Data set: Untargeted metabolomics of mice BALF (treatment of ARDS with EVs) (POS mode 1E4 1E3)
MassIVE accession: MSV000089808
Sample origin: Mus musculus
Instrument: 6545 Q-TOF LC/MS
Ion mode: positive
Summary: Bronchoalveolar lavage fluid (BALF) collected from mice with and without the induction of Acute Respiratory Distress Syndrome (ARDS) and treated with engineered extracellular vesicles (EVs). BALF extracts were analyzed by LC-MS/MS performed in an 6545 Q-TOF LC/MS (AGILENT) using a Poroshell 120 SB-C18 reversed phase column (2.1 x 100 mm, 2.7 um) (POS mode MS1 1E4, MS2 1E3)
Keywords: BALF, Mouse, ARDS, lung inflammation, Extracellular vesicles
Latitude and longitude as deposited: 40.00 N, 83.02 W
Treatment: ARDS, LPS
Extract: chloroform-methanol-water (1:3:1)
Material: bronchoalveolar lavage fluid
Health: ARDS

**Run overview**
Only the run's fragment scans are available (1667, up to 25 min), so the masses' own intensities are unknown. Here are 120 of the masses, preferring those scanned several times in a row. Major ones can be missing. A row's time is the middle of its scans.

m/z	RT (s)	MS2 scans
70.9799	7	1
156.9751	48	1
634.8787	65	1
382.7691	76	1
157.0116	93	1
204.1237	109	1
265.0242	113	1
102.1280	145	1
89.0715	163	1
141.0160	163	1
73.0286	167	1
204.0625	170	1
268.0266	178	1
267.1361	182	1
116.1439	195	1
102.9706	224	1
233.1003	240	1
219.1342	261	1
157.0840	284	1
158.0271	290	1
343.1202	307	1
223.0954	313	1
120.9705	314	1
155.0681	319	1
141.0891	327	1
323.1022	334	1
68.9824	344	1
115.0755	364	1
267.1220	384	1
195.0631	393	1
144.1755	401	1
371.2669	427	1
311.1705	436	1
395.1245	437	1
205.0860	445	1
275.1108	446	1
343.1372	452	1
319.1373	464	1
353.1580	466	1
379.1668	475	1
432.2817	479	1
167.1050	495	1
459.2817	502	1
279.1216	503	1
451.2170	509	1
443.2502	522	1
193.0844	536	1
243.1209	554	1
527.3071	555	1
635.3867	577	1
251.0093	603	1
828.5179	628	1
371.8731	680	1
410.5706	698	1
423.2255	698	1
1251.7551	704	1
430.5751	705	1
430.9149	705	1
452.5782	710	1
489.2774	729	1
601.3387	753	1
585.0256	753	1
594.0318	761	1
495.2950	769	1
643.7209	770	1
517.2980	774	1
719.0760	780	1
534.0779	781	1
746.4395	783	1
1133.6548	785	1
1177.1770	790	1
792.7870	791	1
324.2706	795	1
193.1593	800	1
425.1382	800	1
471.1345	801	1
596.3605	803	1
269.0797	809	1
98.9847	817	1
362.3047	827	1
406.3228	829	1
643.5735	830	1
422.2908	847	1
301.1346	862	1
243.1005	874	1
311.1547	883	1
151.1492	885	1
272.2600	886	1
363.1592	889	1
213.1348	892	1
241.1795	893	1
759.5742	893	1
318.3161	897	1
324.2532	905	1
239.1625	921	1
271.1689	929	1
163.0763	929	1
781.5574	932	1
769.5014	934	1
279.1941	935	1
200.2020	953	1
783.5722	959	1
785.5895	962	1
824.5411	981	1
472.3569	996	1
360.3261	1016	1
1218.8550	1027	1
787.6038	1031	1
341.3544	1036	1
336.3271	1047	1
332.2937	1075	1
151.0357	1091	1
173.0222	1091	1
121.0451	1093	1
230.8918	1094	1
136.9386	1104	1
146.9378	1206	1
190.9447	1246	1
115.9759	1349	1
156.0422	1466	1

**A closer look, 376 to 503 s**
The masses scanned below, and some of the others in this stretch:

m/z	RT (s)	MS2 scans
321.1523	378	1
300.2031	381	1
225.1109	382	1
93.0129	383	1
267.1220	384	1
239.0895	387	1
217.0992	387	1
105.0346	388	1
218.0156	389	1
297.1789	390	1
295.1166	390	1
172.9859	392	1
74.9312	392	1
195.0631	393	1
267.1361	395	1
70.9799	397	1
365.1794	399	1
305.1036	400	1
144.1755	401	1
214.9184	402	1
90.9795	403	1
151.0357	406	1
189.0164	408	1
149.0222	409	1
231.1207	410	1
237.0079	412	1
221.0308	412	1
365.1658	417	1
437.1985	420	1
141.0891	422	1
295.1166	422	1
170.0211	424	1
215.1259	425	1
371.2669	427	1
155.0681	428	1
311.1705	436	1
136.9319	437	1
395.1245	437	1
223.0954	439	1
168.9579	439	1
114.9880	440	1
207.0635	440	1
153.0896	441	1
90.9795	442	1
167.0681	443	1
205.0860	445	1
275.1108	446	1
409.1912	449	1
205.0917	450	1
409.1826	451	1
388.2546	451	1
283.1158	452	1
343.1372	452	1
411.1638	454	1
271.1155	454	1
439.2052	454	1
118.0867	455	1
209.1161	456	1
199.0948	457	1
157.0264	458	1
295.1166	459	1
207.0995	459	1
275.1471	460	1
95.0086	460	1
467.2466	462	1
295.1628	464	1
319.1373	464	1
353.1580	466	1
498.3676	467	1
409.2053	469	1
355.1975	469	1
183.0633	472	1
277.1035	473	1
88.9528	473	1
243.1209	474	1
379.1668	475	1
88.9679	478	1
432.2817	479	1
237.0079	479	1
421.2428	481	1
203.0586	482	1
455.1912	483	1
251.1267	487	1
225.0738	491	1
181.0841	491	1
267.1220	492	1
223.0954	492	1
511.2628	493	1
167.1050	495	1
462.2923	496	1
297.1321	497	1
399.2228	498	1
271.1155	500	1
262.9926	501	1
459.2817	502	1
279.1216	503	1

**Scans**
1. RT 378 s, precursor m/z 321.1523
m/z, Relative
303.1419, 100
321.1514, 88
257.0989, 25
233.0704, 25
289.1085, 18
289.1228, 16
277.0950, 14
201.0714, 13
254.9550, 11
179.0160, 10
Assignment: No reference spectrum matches. Formula candidates: C18H25O3S+ 0.12. Mass differences fit H2O to 303.1419.

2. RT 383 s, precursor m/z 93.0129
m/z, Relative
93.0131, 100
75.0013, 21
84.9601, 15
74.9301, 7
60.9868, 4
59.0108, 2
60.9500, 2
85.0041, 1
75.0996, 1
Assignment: Likely inorganic or metal-containing ion. A better scan would help confirm this.

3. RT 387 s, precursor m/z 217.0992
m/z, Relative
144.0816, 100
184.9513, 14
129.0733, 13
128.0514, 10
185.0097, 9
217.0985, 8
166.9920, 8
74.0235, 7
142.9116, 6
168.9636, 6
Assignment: C12H13N2O2+; most likely C12H12N2O2 as [M+H]+. No structure assigned. A better scan would help confirm this.
Assigned peaks:
  74.0235 C2H4NO2+
  144.0816 C10H10N+
  217.0985 C12H13N2O2+ precursor

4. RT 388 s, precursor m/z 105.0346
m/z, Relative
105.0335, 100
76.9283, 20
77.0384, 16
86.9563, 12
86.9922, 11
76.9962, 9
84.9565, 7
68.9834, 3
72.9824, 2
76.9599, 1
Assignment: Composition C7H5O+; not identified further. A better scan would help confirm this.

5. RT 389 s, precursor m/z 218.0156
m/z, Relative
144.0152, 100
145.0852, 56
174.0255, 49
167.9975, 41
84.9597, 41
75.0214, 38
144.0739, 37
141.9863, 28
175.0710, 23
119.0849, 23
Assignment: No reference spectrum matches. No confident formula. Mass differences fit CO2 to 174.0255, C2H2O3 to 144.0152.

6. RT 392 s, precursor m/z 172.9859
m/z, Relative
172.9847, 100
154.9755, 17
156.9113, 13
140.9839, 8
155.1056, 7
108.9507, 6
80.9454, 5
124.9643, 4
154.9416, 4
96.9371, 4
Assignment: Likely inorganic or metal-containing ion.

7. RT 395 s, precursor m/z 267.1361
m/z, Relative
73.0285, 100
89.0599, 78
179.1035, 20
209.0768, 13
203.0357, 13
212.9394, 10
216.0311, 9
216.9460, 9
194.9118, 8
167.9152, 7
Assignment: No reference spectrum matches. Formula candidates: C11H24O5P+ 0.12.

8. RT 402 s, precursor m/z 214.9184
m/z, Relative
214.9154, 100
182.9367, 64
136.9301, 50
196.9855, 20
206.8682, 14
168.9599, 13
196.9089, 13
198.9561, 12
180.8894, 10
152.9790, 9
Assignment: Likely inorganic or metal-containing ion.

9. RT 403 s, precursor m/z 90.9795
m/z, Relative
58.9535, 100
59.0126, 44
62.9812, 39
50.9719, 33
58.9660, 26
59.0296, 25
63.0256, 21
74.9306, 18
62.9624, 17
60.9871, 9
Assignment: Likely inorganic or metal-containing ion.

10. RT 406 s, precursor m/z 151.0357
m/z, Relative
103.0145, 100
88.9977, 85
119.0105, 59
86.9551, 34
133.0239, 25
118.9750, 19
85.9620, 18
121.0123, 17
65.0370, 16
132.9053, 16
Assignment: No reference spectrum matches. No confident formula. Mass differences fit H2O to 133.0239.

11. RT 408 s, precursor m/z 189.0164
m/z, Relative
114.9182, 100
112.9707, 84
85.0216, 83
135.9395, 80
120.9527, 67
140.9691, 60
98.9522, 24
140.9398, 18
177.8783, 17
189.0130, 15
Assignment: Likely inorganic or metal-containing ion.

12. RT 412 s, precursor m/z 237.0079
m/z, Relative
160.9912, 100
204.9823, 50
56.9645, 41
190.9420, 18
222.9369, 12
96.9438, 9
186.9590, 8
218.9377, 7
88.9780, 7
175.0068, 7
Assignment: Likely inorganic or metal-containing ion.

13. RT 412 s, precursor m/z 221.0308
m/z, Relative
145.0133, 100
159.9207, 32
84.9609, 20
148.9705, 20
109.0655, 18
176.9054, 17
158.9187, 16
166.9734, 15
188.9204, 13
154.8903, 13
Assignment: Likely inorganic or metal-containing ion.

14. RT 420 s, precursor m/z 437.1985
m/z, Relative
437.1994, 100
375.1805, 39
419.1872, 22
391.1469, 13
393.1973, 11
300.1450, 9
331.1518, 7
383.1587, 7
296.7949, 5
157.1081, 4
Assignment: Best ion formula, uncertain: C27H25N4O2+.

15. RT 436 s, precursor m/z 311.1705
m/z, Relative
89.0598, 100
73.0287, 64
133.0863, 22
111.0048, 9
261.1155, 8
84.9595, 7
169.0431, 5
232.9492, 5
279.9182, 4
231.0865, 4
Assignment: [M+H]+ of C13H26O8; best candidate, uncertain: O=COCCOCCOCCOCCOCCOCCO. Class: Carboxylic acids and derivatives.
Structure candidates for C13H26O8 [M+H]+, most likely first:
  O=COCCOCCOCCOCCOCCOCCO (0.68)
  O=C(O)CCOCCOCCOCCOCCOCCO (0.03)
  other (0.29)
Assigned peaks:
  73.0287 C3H5O2+
  89.0598 C4H9O2+
  133.0863 C6H13O3+
  231.0865 C10H15O6+

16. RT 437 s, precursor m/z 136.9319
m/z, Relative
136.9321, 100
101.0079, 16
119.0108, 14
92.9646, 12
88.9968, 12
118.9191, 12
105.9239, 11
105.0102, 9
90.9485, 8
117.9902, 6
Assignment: Likely inorganic or metal-containing ion. A better scan would help confirm this.

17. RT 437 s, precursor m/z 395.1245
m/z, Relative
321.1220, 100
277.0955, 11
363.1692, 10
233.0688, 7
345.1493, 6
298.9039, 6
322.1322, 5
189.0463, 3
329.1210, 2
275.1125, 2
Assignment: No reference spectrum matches. Formula candidates: C19H18F3N2O4+ 0.16. Mass differences fit C2H2O3 to 321.1220.

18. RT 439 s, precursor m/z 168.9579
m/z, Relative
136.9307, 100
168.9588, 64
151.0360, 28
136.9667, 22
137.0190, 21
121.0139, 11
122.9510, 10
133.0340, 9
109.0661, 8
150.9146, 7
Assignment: Likely inorganic or metal-containing ion. A better scan would help confirm this.

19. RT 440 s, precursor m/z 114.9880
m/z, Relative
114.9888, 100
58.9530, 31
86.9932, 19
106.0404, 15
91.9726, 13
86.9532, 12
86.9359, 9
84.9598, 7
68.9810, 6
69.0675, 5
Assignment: Likely inorganic or metal-containing ion.

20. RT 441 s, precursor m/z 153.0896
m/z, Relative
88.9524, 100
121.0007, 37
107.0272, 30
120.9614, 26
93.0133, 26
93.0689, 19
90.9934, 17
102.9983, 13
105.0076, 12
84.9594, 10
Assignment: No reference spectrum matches. No confident formula. Mass differences fit C2H4O2 to 93.0689.

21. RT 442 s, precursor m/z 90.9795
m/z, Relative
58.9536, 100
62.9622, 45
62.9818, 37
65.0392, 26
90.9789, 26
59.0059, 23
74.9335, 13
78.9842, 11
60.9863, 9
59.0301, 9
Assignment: Likely inorganic or metal-containing ion.

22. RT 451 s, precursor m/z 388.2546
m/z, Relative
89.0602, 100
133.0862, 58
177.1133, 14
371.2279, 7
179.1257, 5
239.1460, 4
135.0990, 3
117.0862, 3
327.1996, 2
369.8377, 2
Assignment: [M+NH4]+ of C16H34O9, probably Octaethylene glycol, OCCOCCOCCOCCOCCOCCOCCOCCO.
Structure candidates for C16H34O9 [M+NH4]+, most likely first:
  Octaethylene glycol, OCCOCCOCCOCCOCCOCCOCCOCCO (0.88)
  other (0.12)
Assigned peaks:
  89.0602 C4H9O2+ (piece *CCOCCO)
  133.0862 C6H13O3+ (piece *CCOCCOCCO)
  177.1133 C8H17O4+ (piece *CCOCCOCCOCCO)
  371.2279 C16H35O9+

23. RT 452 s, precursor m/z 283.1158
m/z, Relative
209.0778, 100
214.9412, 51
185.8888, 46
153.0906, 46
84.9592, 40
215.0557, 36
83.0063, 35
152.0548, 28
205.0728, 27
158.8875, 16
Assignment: Best ion formula, uncertain: C12H20NaO6+. Some main peaks are unassigned, so the spectrum may be mixed.

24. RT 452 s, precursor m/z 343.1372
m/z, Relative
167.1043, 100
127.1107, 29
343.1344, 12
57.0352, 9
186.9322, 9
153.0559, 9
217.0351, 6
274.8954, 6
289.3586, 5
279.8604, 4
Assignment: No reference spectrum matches. No confident formula. Mass differences fit C6H8O6 to 167.1043.

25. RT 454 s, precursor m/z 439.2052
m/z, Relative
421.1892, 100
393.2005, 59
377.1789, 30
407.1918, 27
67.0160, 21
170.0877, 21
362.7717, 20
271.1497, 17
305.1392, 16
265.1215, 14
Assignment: Best ion formula, uncertain: C25H28FN2O4+.

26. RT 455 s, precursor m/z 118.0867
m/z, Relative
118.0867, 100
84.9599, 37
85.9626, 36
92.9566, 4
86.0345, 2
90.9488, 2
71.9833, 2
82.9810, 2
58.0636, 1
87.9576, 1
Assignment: Likely inorganic or metal-containing ion.

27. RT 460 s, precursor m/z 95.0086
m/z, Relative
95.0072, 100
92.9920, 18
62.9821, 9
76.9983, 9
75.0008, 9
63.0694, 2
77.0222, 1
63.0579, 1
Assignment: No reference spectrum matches. No confident formula. Mass differences fit H2O to 76.9983, CH4O to 62.9821.

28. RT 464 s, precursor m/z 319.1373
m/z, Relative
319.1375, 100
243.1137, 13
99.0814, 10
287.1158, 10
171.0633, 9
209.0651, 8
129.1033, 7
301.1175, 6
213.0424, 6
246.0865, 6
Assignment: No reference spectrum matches. No confident formula.

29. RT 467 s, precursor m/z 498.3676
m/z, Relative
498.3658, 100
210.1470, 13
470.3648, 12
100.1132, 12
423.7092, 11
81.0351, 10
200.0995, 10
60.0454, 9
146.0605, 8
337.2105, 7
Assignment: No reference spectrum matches. No confident formula.

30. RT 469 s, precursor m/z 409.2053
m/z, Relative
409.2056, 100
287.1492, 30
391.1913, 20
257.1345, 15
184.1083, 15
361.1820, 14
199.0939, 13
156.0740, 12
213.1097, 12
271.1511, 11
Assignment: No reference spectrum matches. No confident formula.

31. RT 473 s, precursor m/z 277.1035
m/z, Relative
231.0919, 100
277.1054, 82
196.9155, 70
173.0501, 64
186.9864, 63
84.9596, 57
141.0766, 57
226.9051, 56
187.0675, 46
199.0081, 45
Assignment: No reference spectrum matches. No confident formula.

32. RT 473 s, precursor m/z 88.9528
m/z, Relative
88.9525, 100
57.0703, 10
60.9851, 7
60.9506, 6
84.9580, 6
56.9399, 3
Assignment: Likely inorganic or metal-containing ion.

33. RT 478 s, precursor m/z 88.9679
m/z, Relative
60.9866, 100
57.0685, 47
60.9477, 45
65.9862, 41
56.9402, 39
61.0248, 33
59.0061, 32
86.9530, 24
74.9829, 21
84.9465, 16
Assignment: Likely inorganic or metal-containing ion.

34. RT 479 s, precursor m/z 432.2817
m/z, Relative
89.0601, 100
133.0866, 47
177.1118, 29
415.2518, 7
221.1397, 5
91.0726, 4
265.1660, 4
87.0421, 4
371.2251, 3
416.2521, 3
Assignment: [M+NH4]+ of C18H38O10, probably Nonaethylene glycol, OCCOCCOCCOCCOCCOCCOCCOCCOCCO. Class: Organooxygen compounds.
Structure candidates for C18H38O10 [M+NH4]+, most likely first:
  Nonaethylene glycol, OCCOCCOCCOCCOCCOCCOCCOCCOCCO (0.87)
  other (0.13)
Assigned peaks:
  89.0601 C4H9O2+ (piece *CCOCCO)
  133.0866 C6H13O3+ (piece *CCOCCOCCO)
  177.1118 C8H17O4+ (piece *CCOCCOCCOCCO)
  221.1397 C10H21O5+ (piece *CCOCCOCCOCCOCCO)

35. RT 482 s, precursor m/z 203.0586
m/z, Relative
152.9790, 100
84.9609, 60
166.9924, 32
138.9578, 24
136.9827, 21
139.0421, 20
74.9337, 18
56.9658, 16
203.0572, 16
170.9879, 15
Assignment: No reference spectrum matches. No confident formula. Mass differences fit CH2O2 + H2O to 139.0421.

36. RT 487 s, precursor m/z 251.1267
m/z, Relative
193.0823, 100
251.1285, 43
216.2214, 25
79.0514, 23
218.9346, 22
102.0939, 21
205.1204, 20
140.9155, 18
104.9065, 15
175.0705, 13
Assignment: Best ion formula, uncertain: C12H20NaO4+. A better scan would help confirm this.

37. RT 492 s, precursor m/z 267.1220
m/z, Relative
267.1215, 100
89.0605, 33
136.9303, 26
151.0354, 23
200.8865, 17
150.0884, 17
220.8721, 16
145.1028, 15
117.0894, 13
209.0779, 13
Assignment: Best ion formula, uncertain: C12H20NaO5+. This spectrum alone may not be enough to confirm it.

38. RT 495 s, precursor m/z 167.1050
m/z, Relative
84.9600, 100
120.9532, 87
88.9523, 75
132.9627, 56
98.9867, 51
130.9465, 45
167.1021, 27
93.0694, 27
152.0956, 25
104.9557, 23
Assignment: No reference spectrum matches. No confident formula.

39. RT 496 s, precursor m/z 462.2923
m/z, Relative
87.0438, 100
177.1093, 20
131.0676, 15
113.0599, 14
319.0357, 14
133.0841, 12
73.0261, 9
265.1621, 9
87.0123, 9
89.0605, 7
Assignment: Best ion formula, uncertain: C19H44NO11+.
Structure candidates for C19H40O11 [M+NH4]+, most likely first:
  OCCOCCOCCOCCOCCOCCOCCOCCOCCOCO (0.26)
  COC(O)COCCOCCOCCOCCOCCOCCOCCOCCO (0.09)
  OCCOCCOCCOCC(COCCOCCOCCO)OCCOCCO (0.04)
  other (0.61)
Assigned peaks:
  87.0438 C4H7O2+
  89.0605 C4H9O2+
  113.0599 C6H9O2+

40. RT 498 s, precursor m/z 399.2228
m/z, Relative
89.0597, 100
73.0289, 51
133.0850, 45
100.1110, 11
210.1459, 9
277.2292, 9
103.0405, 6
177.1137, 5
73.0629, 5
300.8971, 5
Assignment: Best ion formula, uncertain: C17H35O10+. Another ion of the same compound would help confirm this.
Assigned peaks:
  73.0289 C3H5O2+
  89.0597 C4H9O2+

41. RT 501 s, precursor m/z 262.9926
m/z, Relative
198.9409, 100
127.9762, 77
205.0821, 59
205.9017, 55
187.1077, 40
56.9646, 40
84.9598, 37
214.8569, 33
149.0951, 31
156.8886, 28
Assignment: Likely inorganic or metal-containing ion.

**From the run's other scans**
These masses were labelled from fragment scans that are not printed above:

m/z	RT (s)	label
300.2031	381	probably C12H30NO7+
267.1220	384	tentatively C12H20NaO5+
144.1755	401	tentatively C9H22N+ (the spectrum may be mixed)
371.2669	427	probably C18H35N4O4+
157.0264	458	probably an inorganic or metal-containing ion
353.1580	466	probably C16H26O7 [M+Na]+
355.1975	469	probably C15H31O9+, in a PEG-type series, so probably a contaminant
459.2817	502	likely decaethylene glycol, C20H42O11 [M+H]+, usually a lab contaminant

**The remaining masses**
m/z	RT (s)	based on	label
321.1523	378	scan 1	unknown
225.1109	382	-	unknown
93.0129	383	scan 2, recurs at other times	probably an inorganic or metal-containing ion (perhaps background, or a peak's tail)
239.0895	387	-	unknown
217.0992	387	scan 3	probably C12H12N2O2 [M+H]+
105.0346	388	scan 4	probably C7H5O+
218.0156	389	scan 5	unknown
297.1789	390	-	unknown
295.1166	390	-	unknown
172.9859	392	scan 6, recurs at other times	probably an inorganic or metal-containing ion (perhaps background, or a peak's tail)
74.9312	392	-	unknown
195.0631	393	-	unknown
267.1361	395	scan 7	unknown
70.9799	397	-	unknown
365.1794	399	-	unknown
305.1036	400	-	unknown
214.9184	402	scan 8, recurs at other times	probably an inorganic or metal-containing ion (perhaps background, or a peak's tail)
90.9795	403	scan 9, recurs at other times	probably an inorganic or metal-containing ion (perhaps background, or a peak's tail)
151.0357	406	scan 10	unknown
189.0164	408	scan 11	probably an inorganic or metal-containing ion
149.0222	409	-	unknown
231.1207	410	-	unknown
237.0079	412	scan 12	probably an inorganic or metal-containing ion
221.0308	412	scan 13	probably an inorganic or metal-containing ion
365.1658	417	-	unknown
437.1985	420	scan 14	tentatively C27H25N4O2+
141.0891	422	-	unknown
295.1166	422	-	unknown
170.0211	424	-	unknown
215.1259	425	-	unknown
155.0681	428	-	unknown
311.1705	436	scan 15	tentatively O=COCCOCCOCCOCCOCCOCCO, C13H26O8 [M+H]+, usually a lab contaminant
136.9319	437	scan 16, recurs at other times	probably an inorganic or metal-containing ion (perhaps background, or a peak's tail)
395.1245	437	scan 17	unknown
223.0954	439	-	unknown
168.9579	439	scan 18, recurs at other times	probably an inorganic or metal-containing ion (perhaps background, or a peak's tail)
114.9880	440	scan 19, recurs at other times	probably an inorganic or metal-containing ion (perhaps background, or a peak's tail)
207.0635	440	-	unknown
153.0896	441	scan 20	unknown
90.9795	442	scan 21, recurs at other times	probably an inorganic or metal-containing ion (perhaps background, or a peak's tail)
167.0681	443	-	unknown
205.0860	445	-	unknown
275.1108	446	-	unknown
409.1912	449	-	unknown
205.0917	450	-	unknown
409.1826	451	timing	probably [M+K]+ of the molecule that gives 388.2546 (likely Octaethylene glycol), usually a lab contaminant
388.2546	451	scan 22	likely Octaethylene glycol, C16H34O9 [M+NH4]+, usually a lab contaminant
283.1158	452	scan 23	tentatively C12H20NaO6+ (the spectrum may be mixed)
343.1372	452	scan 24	unknown
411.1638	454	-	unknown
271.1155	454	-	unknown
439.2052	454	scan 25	tentatively C25H28FN2O4+
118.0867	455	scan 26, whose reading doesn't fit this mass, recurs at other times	unknown (perhaps background, or a peak's tail)
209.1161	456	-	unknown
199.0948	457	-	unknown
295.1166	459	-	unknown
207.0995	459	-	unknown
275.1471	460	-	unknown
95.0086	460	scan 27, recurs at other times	unknown (perhaps background, or a peak's tail)
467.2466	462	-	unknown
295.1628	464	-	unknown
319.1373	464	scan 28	unknown
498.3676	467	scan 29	unknown
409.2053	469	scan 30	unknown
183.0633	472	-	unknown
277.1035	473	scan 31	unknown
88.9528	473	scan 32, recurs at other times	probably an inorganic or metal-containing ion (perhaps background, or a peak's tail)
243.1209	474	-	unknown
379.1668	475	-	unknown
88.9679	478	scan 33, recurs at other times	probably an inorganic or metal-containing ion (perhaps background, or a peak's tail)
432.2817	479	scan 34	likely Nonaethylene glycol, C18H38O10 [M+NH4]+, usually a lab contaminant
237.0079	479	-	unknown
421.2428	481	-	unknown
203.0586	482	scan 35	unknown
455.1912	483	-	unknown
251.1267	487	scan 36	tentatively C12H20NaO4+
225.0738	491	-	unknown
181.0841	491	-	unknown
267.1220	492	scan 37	tentatively C12H20NaO5+
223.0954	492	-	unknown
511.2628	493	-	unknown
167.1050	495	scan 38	unknown
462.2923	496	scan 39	tentatively C19H44NO11+
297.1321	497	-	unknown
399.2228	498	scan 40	tentatively C17H35O10+, in a PEG-type series, so probably a contaminant
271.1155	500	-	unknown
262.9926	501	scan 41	probably an inorganic or metal-containing ion
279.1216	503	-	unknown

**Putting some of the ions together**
- At 451 s, 2 masses probably come from one molecule, likely Octaethylene glycol (C16H34O9), usually a lab contaminant: 388.2546 [M+NH4]+ and 409.1826 [M+K]+.